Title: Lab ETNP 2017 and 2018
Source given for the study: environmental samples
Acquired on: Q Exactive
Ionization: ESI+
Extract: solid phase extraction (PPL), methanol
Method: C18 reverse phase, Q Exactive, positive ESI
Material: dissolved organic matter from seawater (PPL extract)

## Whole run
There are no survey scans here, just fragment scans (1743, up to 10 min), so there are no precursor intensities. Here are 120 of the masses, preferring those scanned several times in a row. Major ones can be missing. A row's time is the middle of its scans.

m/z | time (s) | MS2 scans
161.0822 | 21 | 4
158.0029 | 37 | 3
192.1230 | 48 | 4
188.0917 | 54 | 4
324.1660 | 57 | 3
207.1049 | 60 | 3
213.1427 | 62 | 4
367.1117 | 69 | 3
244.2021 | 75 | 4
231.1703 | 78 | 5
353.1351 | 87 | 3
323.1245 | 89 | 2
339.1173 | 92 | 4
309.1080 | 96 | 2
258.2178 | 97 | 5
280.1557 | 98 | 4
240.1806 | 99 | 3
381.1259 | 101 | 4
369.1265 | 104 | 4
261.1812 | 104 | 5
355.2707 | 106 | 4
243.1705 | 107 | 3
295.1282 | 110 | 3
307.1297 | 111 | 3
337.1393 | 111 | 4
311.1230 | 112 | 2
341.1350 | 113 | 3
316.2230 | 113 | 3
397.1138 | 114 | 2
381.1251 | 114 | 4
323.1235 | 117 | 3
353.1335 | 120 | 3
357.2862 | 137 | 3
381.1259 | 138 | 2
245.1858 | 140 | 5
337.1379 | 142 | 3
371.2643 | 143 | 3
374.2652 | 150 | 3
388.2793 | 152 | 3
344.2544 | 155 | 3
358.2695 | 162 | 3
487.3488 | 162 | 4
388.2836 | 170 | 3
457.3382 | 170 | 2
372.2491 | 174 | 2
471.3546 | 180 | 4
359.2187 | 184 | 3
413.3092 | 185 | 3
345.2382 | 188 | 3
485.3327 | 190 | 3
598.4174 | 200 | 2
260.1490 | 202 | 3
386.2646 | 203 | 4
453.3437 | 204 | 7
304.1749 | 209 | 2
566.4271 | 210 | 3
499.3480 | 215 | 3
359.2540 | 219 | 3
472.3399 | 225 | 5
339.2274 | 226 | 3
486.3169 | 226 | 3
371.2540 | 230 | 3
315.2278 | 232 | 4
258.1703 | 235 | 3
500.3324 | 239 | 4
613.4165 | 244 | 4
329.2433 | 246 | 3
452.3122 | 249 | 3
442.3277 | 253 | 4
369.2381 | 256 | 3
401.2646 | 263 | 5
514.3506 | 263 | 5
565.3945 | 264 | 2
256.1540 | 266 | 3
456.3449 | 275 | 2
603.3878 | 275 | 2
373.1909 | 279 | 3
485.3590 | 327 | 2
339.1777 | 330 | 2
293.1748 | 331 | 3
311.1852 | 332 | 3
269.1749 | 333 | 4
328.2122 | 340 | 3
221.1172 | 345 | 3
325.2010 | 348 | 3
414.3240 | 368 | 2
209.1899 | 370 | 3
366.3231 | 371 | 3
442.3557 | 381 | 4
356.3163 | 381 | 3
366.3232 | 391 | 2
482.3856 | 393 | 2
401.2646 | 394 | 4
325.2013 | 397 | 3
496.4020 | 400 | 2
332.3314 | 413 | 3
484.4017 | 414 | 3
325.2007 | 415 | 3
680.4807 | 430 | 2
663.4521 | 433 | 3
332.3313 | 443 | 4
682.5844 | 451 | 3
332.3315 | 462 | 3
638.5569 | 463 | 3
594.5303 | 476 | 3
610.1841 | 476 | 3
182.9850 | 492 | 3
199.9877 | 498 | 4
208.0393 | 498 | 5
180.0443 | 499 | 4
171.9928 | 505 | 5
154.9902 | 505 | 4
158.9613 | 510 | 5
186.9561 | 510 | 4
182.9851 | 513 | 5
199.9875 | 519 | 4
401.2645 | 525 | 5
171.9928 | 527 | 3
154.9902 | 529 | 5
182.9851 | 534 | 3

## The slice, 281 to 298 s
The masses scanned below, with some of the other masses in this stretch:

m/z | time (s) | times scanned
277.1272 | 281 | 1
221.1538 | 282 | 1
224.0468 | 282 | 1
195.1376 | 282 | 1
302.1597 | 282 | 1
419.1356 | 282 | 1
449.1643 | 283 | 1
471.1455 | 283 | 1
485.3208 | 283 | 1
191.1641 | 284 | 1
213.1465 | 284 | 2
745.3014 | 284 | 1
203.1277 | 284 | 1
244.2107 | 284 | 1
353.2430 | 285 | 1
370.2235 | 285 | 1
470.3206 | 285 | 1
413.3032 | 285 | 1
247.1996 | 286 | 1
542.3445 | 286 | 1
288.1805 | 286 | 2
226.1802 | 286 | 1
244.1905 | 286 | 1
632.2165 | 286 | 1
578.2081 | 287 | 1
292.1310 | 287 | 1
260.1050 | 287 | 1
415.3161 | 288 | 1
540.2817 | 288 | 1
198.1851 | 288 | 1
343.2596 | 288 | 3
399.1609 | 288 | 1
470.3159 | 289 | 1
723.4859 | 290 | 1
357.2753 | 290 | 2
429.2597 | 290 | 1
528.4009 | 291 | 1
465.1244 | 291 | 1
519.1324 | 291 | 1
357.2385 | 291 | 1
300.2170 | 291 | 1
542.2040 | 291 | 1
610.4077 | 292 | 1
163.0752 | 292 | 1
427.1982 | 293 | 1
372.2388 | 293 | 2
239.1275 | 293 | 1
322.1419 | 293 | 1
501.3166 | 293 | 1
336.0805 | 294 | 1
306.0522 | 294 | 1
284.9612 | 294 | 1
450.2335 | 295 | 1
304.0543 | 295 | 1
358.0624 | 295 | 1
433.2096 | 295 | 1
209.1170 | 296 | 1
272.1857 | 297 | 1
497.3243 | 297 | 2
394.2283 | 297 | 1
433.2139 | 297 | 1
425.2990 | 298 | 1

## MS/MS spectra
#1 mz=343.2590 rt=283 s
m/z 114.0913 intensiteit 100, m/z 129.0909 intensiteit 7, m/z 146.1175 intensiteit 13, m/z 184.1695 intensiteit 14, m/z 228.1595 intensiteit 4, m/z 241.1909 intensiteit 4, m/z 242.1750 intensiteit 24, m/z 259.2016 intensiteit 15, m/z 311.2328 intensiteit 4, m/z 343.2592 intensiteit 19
C18H35N2O4+; most likely C18H34N2O4 as [M+H]+. No structure assigned.
Peaks: 114.0913 = C6H12NO+ | 129.0909 = C7H13O2+ | 146.1175 = C7H16NO2+ | 184.1695 = C11H22NO+ | 228.1595 = C12H22NO3+ | 241.1909 = C13H25N2O2+ | 242.1750 = C13H24NO3+ | 259.2016 = C13H27N2O3+ (C5H8O lost) | 343.2592 = C18H35N2O4+ precursor

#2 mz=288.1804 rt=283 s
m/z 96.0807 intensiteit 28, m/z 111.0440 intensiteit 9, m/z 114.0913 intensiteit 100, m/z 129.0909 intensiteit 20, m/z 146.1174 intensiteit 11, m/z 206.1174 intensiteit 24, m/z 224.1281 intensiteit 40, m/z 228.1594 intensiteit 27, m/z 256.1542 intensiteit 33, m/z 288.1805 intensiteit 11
C14H26NO5+; most likely C14H25NO5 as [M+H]+. No structure assigned.
Peaks: 96.0807 = C6H10N+ | 111.0440 = C6H7O2+ | 114.0913 = C6H12NO+ | 129.0909 = C7H13O2+ | 146.1174 = C7H16NO2+ | 206.1174 = C12H16NO2+ | 224.1281 = C12H18NO3+ | 228.1594 = C12H22NO3+ (C2H4O2 lost) | 256.1542 = C13H22NO4+ (CH4O lost) | 288.1805 = C14H26NO5+ precursor
Candidates for C14H25NO5 [M+H]+, with the chance of each: COC(=O)CCCCCNC(=O)CCCCCC(=O)O (in silico) 0.10 | COC(=O)CCCCCNC(=O)CCCCC(=O)OC (in silico) 0.05 | something else 0.85

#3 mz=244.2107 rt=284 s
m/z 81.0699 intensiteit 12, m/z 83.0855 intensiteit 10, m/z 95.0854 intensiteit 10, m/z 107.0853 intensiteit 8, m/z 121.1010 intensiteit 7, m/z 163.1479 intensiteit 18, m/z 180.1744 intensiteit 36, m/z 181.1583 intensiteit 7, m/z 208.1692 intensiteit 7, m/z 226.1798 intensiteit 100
Low-mass fragments fit 83.0855 C6H11+. Formula: undetermined. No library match.

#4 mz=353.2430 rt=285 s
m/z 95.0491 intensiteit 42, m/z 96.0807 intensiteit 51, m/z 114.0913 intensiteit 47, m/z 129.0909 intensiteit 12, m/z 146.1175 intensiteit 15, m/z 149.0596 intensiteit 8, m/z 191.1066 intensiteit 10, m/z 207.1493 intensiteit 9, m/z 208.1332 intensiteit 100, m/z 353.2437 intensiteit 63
C19H33N2O4+; most likely C19H32N2O4 as [M+H]+. No structure assigned.
Peaks: 95.0491 = C6H7O+ | 96.0807 = C6H10N+ | 114.0913 = C6H12NO+ | 129.0909 = C7H13O2+ | 146.1175 = C7H16NO2+ | 149.0596 = C9H9O2+ | 191.1066 = C12H15O2+ | 207.1493 = C12H19N2O+ | 208.1332 = C12H18NO2+ | 353.2437 = C19H33N2O4+ precursor

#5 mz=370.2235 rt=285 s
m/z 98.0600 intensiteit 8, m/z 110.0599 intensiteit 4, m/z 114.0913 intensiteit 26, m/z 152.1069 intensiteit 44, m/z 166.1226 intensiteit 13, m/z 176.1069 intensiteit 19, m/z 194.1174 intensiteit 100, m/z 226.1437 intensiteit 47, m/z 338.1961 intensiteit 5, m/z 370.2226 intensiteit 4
Composition C19H32NO6+; not identified further.
Peaks: 98.0600 = C5H8NO+ | 114.0913 = C6H12NO+ | 152.1069 = C9H14NO+ | 166.1226 = C10H16NO+ | 176.1069 = C11H14NO+ | 194.1174 = C11H16NO2+ | 226.1437 = C12H20NO3+ | 338.1961 = C18H28NO5+ (CH4O lost) | 370.2226 = C19H32NO6+ precursor

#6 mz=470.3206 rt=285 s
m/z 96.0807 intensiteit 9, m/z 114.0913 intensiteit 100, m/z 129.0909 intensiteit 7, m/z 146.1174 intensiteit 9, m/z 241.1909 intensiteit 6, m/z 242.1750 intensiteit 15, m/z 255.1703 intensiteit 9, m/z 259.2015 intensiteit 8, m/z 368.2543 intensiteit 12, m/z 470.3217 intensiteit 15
Best ion formula, uncertain: C24H44N3O6+.
Peaks: 96.0807 = C6H10N+ | 114.0913 = C6H12NO+ | 129.0909 = C7H13O2+ | 146.1174 = C7H16NO2+ | 241.1909 = C13H25N2O2+ | 242.1750 = C13H24NO3+ | 255.1703 = C13H23N2O3+ | 259.2015 = C13H27N2O3+ | 368.2543 = C19H34N3O4+ | 470.3217 = C24H44N3O6+ precursor

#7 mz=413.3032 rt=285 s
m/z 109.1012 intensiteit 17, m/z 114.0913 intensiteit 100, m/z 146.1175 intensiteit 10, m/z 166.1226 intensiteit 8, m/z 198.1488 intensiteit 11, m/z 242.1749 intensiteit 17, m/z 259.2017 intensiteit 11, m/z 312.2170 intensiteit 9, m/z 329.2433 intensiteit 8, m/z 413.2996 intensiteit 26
Composition C22H41N2O5+; not identified further.
Peaks: 109.1012 = C8H13+ | 114.0913 = C6H12NO+ | 146.1175 = C7H16NO2+ | 166.1226 = C10H16NO+ | 198.1488 = C11H20NO2+ | 242.1749 = C13H24NO3+ | 259.2017 = C13H27N2O3+ | 312.2170 = C17H30NO4+ | 329.2433 = C17H33N2O4+ (C5H8O lost) | 413.2996 = C22H41N2O5+ precursor

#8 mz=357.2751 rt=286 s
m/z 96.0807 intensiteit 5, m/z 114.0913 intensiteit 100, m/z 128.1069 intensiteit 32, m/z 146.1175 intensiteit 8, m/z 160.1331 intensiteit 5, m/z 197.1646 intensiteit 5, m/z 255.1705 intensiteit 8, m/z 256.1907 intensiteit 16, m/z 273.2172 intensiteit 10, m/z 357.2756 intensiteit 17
C19H37N2O4+; most likely C19H36N2O4 as [M+H]+. No structure assigned.
Peaks: 96.0807 = C6H10N+ | 114.0913 = C6H12NO+ | 128.1069 = C7H14NO+ | 146.1175 = C7H16NO2+ | 160.1331 = C8H18NO2+ | 197.1646 = C11H21N2O+ | 255.1705 = C13H23N2O3+ | 256.1907 = C14H26NO3+ | 273.2172 = C14H29N2O3+ (C5H8O lost) | 357.2756 = C19H37N2O4+ precursor

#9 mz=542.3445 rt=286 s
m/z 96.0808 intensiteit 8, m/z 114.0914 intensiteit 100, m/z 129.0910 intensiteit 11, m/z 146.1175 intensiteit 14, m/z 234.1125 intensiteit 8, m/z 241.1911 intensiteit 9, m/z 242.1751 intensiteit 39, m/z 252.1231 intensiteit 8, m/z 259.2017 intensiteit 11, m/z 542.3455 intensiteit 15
Best ion formula, uncertain: C27H48N3O8+.
Peaks: 96.0808 = C6H10N+ | 114.0914 = C6H12NO+ | 129.0910 = C7H13O2+ | 146.1175 = C7H16NO2+ | 234.1125 = C13H16NO3+ | 241.1911 = C13H25N2O2+ | 242.1751 = C13H24NO3+ | 252.1231 = C13H18NO4+ | 259.2017 = C13H27N2O3+ | 542.3455 = C27H48N3O8+ precursor

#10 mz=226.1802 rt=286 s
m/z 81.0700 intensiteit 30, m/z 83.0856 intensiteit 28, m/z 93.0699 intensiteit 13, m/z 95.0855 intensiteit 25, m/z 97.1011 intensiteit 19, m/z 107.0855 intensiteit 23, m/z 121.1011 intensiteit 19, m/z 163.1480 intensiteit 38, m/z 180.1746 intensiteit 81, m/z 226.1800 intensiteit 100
Level 3: related to the [M+H-H2O]+ ion of Brassylic acid, O=C(O)CCCCCCCCCCCC(=O)O, with +HN -O (-0.9840 Da). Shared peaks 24, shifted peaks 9. Ion formula C13H24NO2+. Most simply O replaced by NH (such as acid to amide), position undetermined. The link is tentative.
Peaks: 81.0700 = C6H9+ | 83.0856 = C6H11+ | 93.0699 = C7H9+ | 95.0855 = C7H11+ | 97.1011 = C7H13+ | 107.0855 = C8H11+ | 121.1011 = C9H13+ | 163.1480 = C12H19+ (CH5NO2 lost) | 180.1746 = C12H22N+ (CH2O2 lost) | 226.1800 = C13H24NO2+ precursor

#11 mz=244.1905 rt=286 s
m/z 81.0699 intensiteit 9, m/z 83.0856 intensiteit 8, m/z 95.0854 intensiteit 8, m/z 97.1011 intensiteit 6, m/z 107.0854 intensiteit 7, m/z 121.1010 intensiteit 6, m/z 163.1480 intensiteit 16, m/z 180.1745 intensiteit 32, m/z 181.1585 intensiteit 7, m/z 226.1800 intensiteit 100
C13H26NO3+; most likely C13H25NO3 as [M+H]+. No structure assigned. Class: Fatty Acyls.
Peaks: 81.0699 = C6H9+ | 83.0856 = C6H11+ | 95.0854 = C7H11+ | 97.1011 = C7H13+ | 107.0854 = C8H11+ | 121.1010 = C9H13+ | 163.1480 = C12H19+ | 180.1745 = C12H22N+ (CH2O2 + H2O lost) | 181.1585 = C12H21O+ (CH5NO2 lost) | 226.1800 = C13H24NO2+ (H2O lost)
Candidates for C13H25NO3 [M+H]+, with the chance of each: 13-amino-13-oxotridecanoic acid, NC(=O)CCCCCCCCCCCC(=O)O (in silico) 0.21 | something else 0.79

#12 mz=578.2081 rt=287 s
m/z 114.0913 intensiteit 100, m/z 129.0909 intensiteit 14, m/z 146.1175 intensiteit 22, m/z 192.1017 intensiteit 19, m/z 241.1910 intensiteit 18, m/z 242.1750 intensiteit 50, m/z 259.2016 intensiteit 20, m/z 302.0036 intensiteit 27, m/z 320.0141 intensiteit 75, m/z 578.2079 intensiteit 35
Low-mass fragments fit 146.1175 C7H16NO2+, 129.0909 C7H13O2+, 114.0913 C6H12NO+. Formula: undetermined. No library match.

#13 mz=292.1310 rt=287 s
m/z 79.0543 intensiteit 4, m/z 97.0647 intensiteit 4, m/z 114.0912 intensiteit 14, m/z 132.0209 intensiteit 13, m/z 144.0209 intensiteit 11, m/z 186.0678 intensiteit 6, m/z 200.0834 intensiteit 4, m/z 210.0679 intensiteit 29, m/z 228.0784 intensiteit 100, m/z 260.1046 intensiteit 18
Precursor loses CH4O to 260.1046. Candidate ion formulas, none certain: C12H23NO5P+, score 0.58. The first would be C12H22NO5P as [M+H]+. If C12H23NO5P+: fragments: 260.1046 C11H19NO4P+, 228.0784 C10H15NO3P+, 114.0912 C6H12NO+. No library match.

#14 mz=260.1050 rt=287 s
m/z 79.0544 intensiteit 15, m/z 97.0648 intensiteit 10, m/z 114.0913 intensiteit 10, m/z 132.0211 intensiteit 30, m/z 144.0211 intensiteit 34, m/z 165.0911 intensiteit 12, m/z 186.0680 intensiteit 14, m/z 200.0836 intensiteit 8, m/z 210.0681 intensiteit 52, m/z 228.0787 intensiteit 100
Best ion formula, uncertain: C12H19ClNO3+.
Peaks: 79.0544 = C6H7+ | 97.0648 = C6H9O+ | 114.0913 = C6H12NO+ | 132.0211 = C5H7ClNO+ | 144.0211 = C6H7ClNO+ | 165.0911 = C10H13O2+ (C2H6ClNO lost) | 186.0680 = C9H13ClNO+ (C3H6O2 lost) | 200.0836 = C10H15ClNO+ (C2H4O2 lost) | 210.0681 = C11H13ClNO+ | 228.0787 = C11H15ClNO2+ (CH4O lost)

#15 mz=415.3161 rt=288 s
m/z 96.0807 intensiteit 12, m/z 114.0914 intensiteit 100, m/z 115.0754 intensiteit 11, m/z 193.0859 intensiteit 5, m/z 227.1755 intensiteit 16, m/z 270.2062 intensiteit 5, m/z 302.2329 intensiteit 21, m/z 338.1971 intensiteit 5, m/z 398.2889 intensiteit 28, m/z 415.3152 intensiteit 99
Best ion formula, uncertain: C22H43N2O5+.
Peaks: 96.0807 = C6H10N+ | 114.0914 = C6H12NO+ | 115.0754 = C6H11O2+ | 193.0859 = C11H13O3+ | 227.1755 = C12H23N2O2+ | 270.2062 = C15H28NO3+ | 302.2329 = C16H32NO4+ | 398.2889 = C22H40NO5+ (NH3 lost) | 415.3152 = C22H43N2O5+ precursor

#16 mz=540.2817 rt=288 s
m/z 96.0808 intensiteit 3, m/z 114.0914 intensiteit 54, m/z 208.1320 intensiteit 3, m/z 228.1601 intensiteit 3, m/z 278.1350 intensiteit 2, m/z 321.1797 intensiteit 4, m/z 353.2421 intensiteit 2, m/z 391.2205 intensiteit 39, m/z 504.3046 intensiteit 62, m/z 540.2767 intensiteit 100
Precursor loses HCl to 504.3046. Low-mass fragments fit 114.0914 C6H12NO+. Formula: undetermined. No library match.

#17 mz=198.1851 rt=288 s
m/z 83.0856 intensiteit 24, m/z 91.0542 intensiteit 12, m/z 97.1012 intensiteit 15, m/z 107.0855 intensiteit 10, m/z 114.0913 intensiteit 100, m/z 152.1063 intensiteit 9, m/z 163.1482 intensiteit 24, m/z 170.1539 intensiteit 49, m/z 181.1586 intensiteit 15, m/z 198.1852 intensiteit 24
Composition C12H24NO+; not identified further.
Peaks: 83.0856 = C6H11+ | 91.0542 = C7H7+ | 97.1012 = C7H13+ | 107.0855 = C8H11+ | 114.0913 = C6H12NO+ (C6H12 lost) | 163.1482 = C12H19+ (H2O + NH3 lost) | 170.1539 = C10H20NO+ (C2H4 lost) | 181.1586 = C12H21O+ (NH3 lost) | 198.1852 = C12H24NO+ precursor

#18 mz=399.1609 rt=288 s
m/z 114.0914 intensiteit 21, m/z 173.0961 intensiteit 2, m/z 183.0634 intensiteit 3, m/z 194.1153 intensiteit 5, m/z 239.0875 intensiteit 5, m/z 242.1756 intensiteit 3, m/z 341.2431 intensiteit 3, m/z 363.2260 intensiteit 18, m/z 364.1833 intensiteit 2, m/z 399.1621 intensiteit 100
Low-mass fragments fit 114.0914 C6H12NO+. Formula: undetermined. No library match.

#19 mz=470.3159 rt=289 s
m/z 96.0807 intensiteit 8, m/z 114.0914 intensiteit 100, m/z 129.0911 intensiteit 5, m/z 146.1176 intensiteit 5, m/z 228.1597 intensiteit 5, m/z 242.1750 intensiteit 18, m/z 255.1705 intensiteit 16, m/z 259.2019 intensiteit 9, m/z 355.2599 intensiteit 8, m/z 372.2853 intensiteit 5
Low-mass fragments fit 146.1176 C7H16NO2+, 129.0911 C7H13O2+, 114.0914 C6H12NO+, 96.0807 C6H10N+. Formula: undetermined. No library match.

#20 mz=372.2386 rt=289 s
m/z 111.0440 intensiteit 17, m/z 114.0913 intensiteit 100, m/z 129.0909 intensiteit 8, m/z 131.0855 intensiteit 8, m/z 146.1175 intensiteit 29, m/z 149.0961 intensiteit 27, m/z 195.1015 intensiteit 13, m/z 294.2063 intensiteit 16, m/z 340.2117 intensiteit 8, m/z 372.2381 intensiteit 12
C19H34NO6+; most likely C19H33NO6 as [M+H]+. No structure assigned.
Peaks: 111.0440 = C6H7O2+ | 114.0913 = C6H12NO+ | 129.0909 = C7H13O2+ | 131.0855 = C10H11+ | 146.1175 = C7H16NO2+ | 149.0961 = C10H13O+ | 195.1015 = C11H15O3+ | 294.2063 = C17H28NO3+ (C2H6O3 lost) | 340.2117 = C18H30NO5+ (CH4O lost) | 372.2381 = C19H34NO6+ precursor

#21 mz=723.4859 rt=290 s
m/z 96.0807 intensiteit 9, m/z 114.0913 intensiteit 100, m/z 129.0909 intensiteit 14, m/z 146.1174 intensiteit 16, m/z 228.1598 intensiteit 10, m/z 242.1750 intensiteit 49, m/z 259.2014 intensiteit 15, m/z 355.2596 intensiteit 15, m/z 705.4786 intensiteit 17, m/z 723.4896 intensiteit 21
Low-mass fragments fit 129.0909 C7H13O2+, 114.0913 C6H12NO+, 96.0807 C6H10N+. Candidate ion formulas, none certain: C43H68N2O5P+, score 0.14. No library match.

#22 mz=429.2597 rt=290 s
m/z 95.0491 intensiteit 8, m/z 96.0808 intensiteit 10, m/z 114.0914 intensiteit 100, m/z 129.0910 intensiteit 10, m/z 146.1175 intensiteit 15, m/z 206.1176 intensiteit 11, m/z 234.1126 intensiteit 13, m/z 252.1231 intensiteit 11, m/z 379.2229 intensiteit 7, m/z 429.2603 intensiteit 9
C21H37N2O7+; most likely C21H36N2O7 as [M+H]+. No structure assigned.
Peaks: 95.0491 = C6H7O+ | 96.0808 = C6H10N+ | 114.0914 = C6H12NO+ | 129.0910 = C7H13O2+ | 146.1175 = C7H16NO2+ | 206.1176 = C12H16NO2+ | 234.1126 = C13H16NO3+ | 252.1231 = C13H18NO4+ | 379.2229 = C20H31N2O5+ | 429.2603 = C21H37N2O7+ precursor

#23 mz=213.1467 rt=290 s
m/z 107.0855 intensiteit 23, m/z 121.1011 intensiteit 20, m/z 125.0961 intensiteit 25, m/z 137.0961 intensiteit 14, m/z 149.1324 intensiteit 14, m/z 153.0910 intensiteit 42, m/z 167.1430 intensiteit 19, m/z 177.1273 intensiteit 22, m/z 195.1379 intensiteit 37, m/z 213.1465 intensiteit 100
Low-mass fragments fit 167.1430 C11H19O+, 149.1324 C11H17+, 137.0961 C9H13O+, 125.0961 C8H13O+, 121.1011 C9H13+, 107.0855 C8H11+. Formula: undetermined. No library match.

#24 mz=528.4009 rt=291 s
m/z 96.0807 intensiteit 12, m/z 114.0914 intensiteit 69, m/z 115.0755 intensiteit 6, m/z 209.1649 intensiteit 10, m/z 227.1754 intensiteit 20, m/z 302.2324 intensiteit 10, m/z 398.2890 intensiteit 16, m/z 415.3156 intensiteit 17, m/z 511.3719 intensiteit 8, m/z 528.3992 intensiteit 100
C28H54N3O6+; most likely C28H53N3O6 as [M+H]+. No structure assigned.
Peaks: 96.0807 = C6H10N+ | 114.0914 = C6H12NO+ | 115.0755 = C6H11O2+ | 209.1649 = C12H21N2O+ | 227.1754 = C12H23N2O2+ | 302.2324 = C16H32NO4+ | 398.2890 = C22H40NO5+ | 415.3156 = C22H43N2O5+ | 511.3719 = C28H51N2O6+ (NH3 lost) | 528.3992 = C28H54N3O6+ precursor
Candidates for C28H53N3O6 [M+H]+, with the chance of each: COC(=O)CCCCCCCCOC(=O)CCCCCNC(=O)CCCCCNC(=O)CCCCCN (in silico) 0.11 | something else 0.89

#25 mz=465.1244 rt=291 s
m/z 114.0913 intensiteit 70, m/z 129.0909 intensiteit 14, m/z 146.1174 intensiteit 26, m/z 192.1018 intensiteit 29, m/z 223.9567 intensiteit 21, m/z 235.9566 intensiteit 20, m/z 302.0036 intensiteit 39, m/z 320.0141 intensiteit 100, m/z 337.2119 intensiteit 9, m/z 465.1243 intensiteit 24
Low-mass fragments fit 146.1174 C7H16NO2+, 129.0909 C7H13O2+, 114.0913 C6H12NO+. Formula: undetermined. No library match.

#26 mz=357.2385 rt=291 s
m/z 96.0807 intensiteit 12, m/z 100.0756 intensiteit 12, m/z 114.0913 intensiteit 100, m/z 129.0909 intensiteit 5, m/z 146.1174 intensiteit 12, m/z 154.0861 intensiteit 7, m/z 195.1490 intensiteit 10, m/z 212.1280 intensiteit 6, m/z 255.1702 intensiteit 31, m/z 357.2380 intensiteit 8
C18H33N2O5+; most likely C18H32N2O5 as [M+H]+. No structure assigned.
Peaks: 96.0807 = C6H10N+ | 100.0756 = C5H10NO+ | 114.0913 = C6H12NO+ | 129.0909 = C7H13O2+ | 146.1174 = C7H16NO2+ | 154.0861 = C8H12NO2+ | 195.1490 = C11H19N2O+ | 212.1280 = C11H18NO3+ | 255.1702 = C13H23N2O3+ | 357.2380 = C18H33N2O5+ precursor

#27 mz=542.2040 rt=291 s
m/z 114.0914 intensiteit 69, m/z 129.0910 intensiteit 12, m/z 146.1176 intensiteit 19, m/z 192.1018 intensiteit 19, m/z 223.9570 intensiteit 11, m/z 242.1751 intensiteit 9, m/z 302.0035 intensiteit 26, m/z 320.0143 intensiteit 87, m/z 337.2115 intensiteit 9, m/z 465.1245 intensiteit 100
Low-mass fragments fit 146.1176 C7H16NO2+, 129.0910 C7H13O2+, 114.0914 C6H12NO+. Formula: undetermined. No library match.

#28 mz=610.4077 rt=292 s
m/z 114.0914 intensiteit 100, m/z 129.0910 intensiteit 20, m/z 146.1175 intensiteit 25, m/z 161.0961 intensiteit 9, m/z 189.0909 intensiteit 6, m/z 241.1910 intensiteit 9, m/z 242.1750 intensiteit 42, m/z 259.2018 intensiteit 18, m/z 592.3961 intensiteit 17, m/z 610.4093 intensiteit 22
Precursor loses H2O to 592.3961. Candidate ion formulas, none certain: C32H56N3O8+, score 0.78. The first would be C32H55N3O8 as [M+H]+. If C32H56N3O8+: assigned product ions: 592.3961 C32H54N3O7+, 259.2018 C13H27N2O3+, 242.1750 C13H24NO3+, 241.1910 C13H25N2O2+, 189.0909 C12H13O2+, 161.0961 C11H13O+, 146.1175 C7H16NO2+, 129.0910 C7H13O2+, 114.0914 C6H12NO+. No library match.

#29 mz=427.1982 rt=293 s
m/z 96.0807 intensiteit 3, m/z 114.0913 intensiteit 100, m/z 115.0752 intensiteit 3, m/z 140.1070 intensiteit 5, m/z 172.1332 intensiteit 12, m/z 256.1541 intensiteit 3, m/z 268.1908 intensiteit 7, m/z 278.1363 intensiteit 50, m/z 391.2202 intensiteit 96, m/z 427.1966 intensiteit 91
Precursor loses HCl to 391.2202. Low-mass fragments fit 114.0913 C6H12NO+. Formula: undetermined. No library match.

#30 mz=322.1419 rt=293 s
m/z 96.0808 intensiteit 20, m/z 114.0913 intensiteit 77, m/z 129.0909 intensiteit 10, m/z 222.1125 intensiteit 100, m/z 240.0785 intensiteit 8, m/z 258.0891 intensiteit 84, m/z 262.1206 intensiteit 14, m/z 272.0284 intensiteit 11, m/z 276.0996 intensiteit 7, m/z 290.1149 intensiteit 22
Precursor loses CH4O to 290.1149, C2H4O2 to 262.1206. Low-mass fragments fit 114.0913 C6H12NO+, 96.0808 C6H10N+. Formula: undetermined. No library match.

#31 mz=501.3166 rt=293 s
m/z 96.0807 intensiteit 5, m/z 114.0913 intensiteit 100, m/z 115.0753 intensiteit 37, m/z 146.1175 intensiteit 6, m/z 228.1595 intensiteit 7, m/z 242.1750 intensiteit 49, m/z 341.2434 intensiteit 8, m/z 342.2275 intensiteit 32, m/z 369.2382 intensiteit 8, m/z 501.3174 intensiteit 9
C25H45N2O8+; most likely C25H44N2O8 as [M+H]+. No structure assigned.
Peaks: 96.0807 = C6H10N+ | 114.0913 = C6H12NO+ | 115.0753 = C6H11O2+ | 146.1175 = C7H16NO2+ | 228.1595 = C12H22NO3+ | 242.1750 = C13H24NO3+ | 341.2434 = C18H33N2O4+ | 342.2275 = C18H32NO5+ | 369.2382 = C19H33N2O5+ | 501.3174 = C25H45N2O8+ precursor

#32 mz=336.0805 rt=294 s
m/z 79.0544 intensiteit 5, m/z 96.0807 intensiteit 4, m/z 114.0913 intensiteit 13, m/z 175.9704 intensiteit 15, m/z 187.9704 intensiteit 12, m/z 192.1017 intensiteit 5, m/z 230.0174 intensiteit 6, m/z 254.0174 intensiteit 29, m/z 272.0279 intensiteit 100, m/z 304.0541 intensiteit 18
C13H23BrNO4+; most likely C13H22BrNO4 as [M+H]+. No structure assigned. Class: Fatty Acyls.
Peaks: 79.0544 = C6H7+ | 96.0807 = C6H10N+ | 114.0913 = C6H12NO+ | 175.9704 = C5H7BrNO+ | 187.9704 = C6H7BrNO+ | 192.1017 = C11H14NO2+ | 230.0174 = C9H13BrNO+ | 254.0174 = C11H13BrNO+ | 272.0279 = C11H15BrNO2+ | 304.0541 = C12H19BrNO3+ (CH4O lost)

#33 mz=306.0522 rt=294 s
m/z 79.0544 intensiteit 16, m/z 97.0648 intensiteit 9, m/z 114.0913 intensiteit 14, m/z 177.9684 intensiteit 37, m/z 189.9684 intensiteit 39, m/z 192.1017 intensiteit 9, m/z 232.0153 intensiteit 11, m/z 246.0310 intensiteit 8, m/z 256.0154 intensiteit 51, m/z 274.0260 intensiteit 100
Precursor loses CH4O to 274.0260. Low-mass fragments fit 97.0648 C6H9O+, 79.0544 C6H7+. Candidate ion formulas, none certain: C15H13ClNO4+, score 0.17. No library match.

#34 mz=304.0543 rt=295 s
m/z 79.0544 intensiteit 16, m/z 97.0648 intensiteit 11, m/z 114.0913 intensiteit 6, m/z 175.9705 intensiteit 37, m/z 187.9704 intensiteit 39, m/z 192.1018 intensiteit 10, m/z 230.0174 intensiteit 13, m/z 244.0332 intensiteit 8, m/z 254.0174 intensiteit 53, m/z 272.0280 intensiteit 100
C12H19BrNO3+; most likely C12H18BrNO3 as [M+H]+. No structure assigned.
Peaks: 79.0544 = C6H7+ | 97.0648 = C6H9O+ | 114.0913 = C6H12NO+ | 175.9705 = C5H7BrNO+ | 187.9704 = C6H7BrNO+ | 192.1018 = C11H14NO2+ | 230.0174 = C9H13BrNO+ (C3H6O2 lost) | 244.0332 = C10H15BrNO+ (C2H4O2 lost) | 254.0174 = C11H13BrNO+ | 272.0280 = C11H15BrNO2+ (CH4O lost)
Candidates for C12H18BrNO3 [M+H]+, with the chance of each: 1-(4-bromo-2,5-dimethoxyphenyl)-1-methoxypropan-2-amine, COc1cc(C(OC)C(C)N)c(OC)cc1Br 0.20 | something else 0.80

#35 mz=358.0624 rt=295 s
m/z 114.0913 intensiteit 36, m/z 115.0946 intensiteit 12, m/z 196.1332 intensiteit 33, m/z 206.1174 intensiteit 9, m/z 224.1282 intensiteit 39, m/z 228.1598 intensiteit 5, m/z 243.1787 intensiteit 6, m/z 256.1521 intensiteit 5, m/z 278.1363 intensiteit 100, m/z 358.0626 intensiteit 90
Comes out with scan 32, and together they fit one molecule, C13H22BrNO4, as [M+H]+ there and [M+Na]+ here. The ion is then C13H22BrNNaO4+.
Peaks: 114.0913 = C6H12NO+ | 196.1332 = C11H18NO2+ | 206.1174 = C12H16NO2+ | 224.1282 = C12H18NO3+ | 228.1598 = C12H22NO3+ | 278.1363 = C13H21NNaO4+ (HBr lost) | 358.0626 = C13H22BrNNaO4+ precursor

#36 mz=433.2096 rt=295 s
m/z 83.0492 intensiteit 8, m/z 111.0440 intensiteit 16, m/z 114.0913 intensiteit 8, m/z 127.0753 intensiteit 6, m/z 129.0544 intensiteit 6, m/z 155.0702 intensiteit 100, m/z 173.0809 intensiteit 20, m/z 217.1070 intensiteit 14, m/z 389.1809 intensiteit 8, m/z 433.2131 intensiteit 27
[M+H]+ of C20H32O10; best candidate, uncertain: 1,4,7,14,17,20-hexaoxacyclohexacosane-8,13,21,26-tetrone, O=C1CCCCC(=O)OCCOCCOC(=O)CCCCC(=O)OCCOCCO1. Class: Carboxylic acids and derivatives.
Peaks: 83.0492 = C5H7O+ | 111.0440 = C6H7O2+ | 127.0753 = C7H11O2+ | 129.0544 = C6H9O3+ | 155.0702 = C8H11O3+ | 173.0809 = C8H13O4+ | 217.1070 = C10H17O5+ | 389.1809 = C18H29O9+ (C2H4O lost)
Candidates for C20H32O10 [M+H]+, with the chance of each: 1,4,7,14,17,20-hexaoxacyclohexacosane-8,13,21,26-tetrone, O=C1CCCCC(=O)OCCOCCOC(=O)CCCCC(=O)OCCOCCO1 0.65 | something else 0.35

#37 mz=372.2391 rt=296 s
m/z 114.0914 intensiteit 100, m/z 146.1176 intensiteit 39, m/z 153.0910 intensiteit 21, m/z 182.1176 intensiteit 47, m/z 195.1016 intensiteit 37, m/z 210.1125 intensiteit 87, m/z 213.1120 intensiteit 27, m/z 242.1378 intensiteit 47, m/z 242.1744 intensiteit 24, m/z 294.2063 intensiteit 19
C19H34NO6+; most likely C19H33NO6 as [M+H]+. No structure assigned. A better scan would help confirm this.
Peaks: 114.0914 = C6H12NO+ | 146.1176 = C7H16NO2+ | 153.0910 = C9H13O2+ | 182.1176 = C10H16NO2+ | 195.1016 = C11H15O3+ | 210.1125 = C11H16NO3+ | 213.1120 = C11H17O4+ | 242.1378 = C12H20NO4+ | 242.1744 = C13H24NO3+ | 294.2063 = C17H28NO3+ (C2H6O3 lost)

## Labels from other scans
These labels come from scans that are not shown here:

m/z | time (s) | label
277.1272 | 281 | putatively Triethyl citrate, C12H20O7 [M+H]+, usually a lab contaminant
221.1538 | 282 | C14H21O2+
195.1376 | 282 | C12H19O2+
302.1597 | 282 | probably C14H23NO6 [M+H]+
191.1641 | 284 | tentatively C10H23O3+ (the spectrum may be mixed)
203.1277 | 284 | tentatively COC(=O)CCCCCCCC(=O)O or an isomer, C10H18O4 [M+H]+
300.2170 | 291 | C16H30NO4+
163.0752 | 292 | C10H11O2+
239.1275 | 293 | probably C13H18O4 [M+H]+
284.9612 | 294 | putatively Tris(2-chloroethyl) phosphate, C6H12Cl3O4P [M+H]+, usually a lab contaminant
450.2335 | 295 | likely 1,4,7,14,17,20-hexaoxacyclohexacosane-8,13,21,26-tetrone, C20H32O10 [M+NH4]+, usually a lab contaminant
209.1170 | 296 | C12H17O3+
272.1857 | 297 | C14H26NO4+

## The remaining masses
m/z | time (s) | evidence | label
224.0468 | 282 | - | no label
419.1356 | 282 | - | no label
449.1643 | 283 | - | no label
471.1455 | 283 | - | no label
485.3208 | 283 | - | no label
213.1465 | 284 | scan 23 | no label
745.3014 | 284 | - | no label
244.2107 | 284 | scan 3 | no label
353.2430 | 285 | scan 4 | probably C19H32N2O4 [M+H]+
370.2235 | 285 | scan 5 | C19H32NO6+
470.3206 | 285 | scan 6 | tentatively C24H44N3O6+
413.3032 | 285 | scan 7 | C22H41N2O5+
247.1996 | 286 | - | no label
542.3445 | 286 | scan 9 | tentatively C27H48N3O8+
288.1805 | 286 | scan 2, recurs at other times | probably C14H25NO5 [M+H]+ (perhaps background, or a peak's tail)
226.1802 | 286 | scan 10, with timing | probably [M+H-H2O]+ of the molecule that gives 244.1905 (C13H25NO3)
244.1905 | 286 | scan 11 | probably C13H25NO3 [M+H]+
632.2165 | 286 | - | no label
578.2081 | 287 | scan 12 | no label
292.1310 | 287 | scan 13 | no label
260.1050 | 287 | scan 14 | tentatively C12H19ClNO3+
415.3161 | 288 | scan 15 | tentatively C22H43N2O5+
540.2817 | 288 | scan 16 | no label
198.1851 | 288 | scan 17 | C12H24NO+
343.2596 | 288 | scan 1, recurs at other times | probably C18H34N2O4 [M+H]+ (perhaps background, or a peak's tail)
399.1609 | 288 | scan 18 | no label
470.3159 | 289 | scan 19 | no label
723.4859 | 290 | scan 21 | no label
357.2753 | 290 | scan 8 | probably C19H36N2O4 [M+H]+
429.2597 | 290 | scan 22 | probably C21H36N2O7 [M+H]+
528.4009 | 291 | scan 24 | probably C28H53N3O6 [M+H]+
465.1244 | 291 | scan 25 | no label
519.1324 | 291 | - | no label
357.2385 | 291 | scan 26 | probably C18H32N2O5 [M+H]+
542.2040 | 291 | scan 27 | no label
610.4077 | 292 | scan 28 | no label
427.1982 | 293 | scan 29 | no label
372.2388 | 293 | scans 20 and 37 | probably C19H33NO6 [M+H]+
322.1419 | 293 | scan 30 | no label
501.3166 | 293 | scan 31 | probably C25H44N2O8 [M+H]+
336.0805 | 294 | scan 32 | probably C13H22BrNO4 [M+H]+
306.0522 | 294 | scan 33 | no label
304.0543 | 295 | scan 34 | probably C12H18BrNO3 [M+H]+
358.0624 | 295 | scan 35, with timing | probably [M+Na]+ of the molecule that gives 336.0805 (C13H22BrNO4)
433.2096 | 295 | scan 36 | tentatively 1,4,7,14,17,20-hexaoxacyclohexacosane-8,13,21,26-tetrone, C20H32O10 [M+H]+, usually a lab contaminant
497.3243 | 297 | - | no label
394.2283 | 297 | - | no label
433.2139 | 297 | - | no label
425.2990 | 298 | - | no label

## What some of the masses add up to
- At 286 s, 2 masses probably come from one molecule, C13H25NO3: 244.1905 [M+H]+ and 226.1802 [M+H-H2O]+.
- At 294 s, 2 masses probably come from one molecule, C13H22BrNO4: 336.0805 [M+H]+ and 358.0624 [M+Na]+.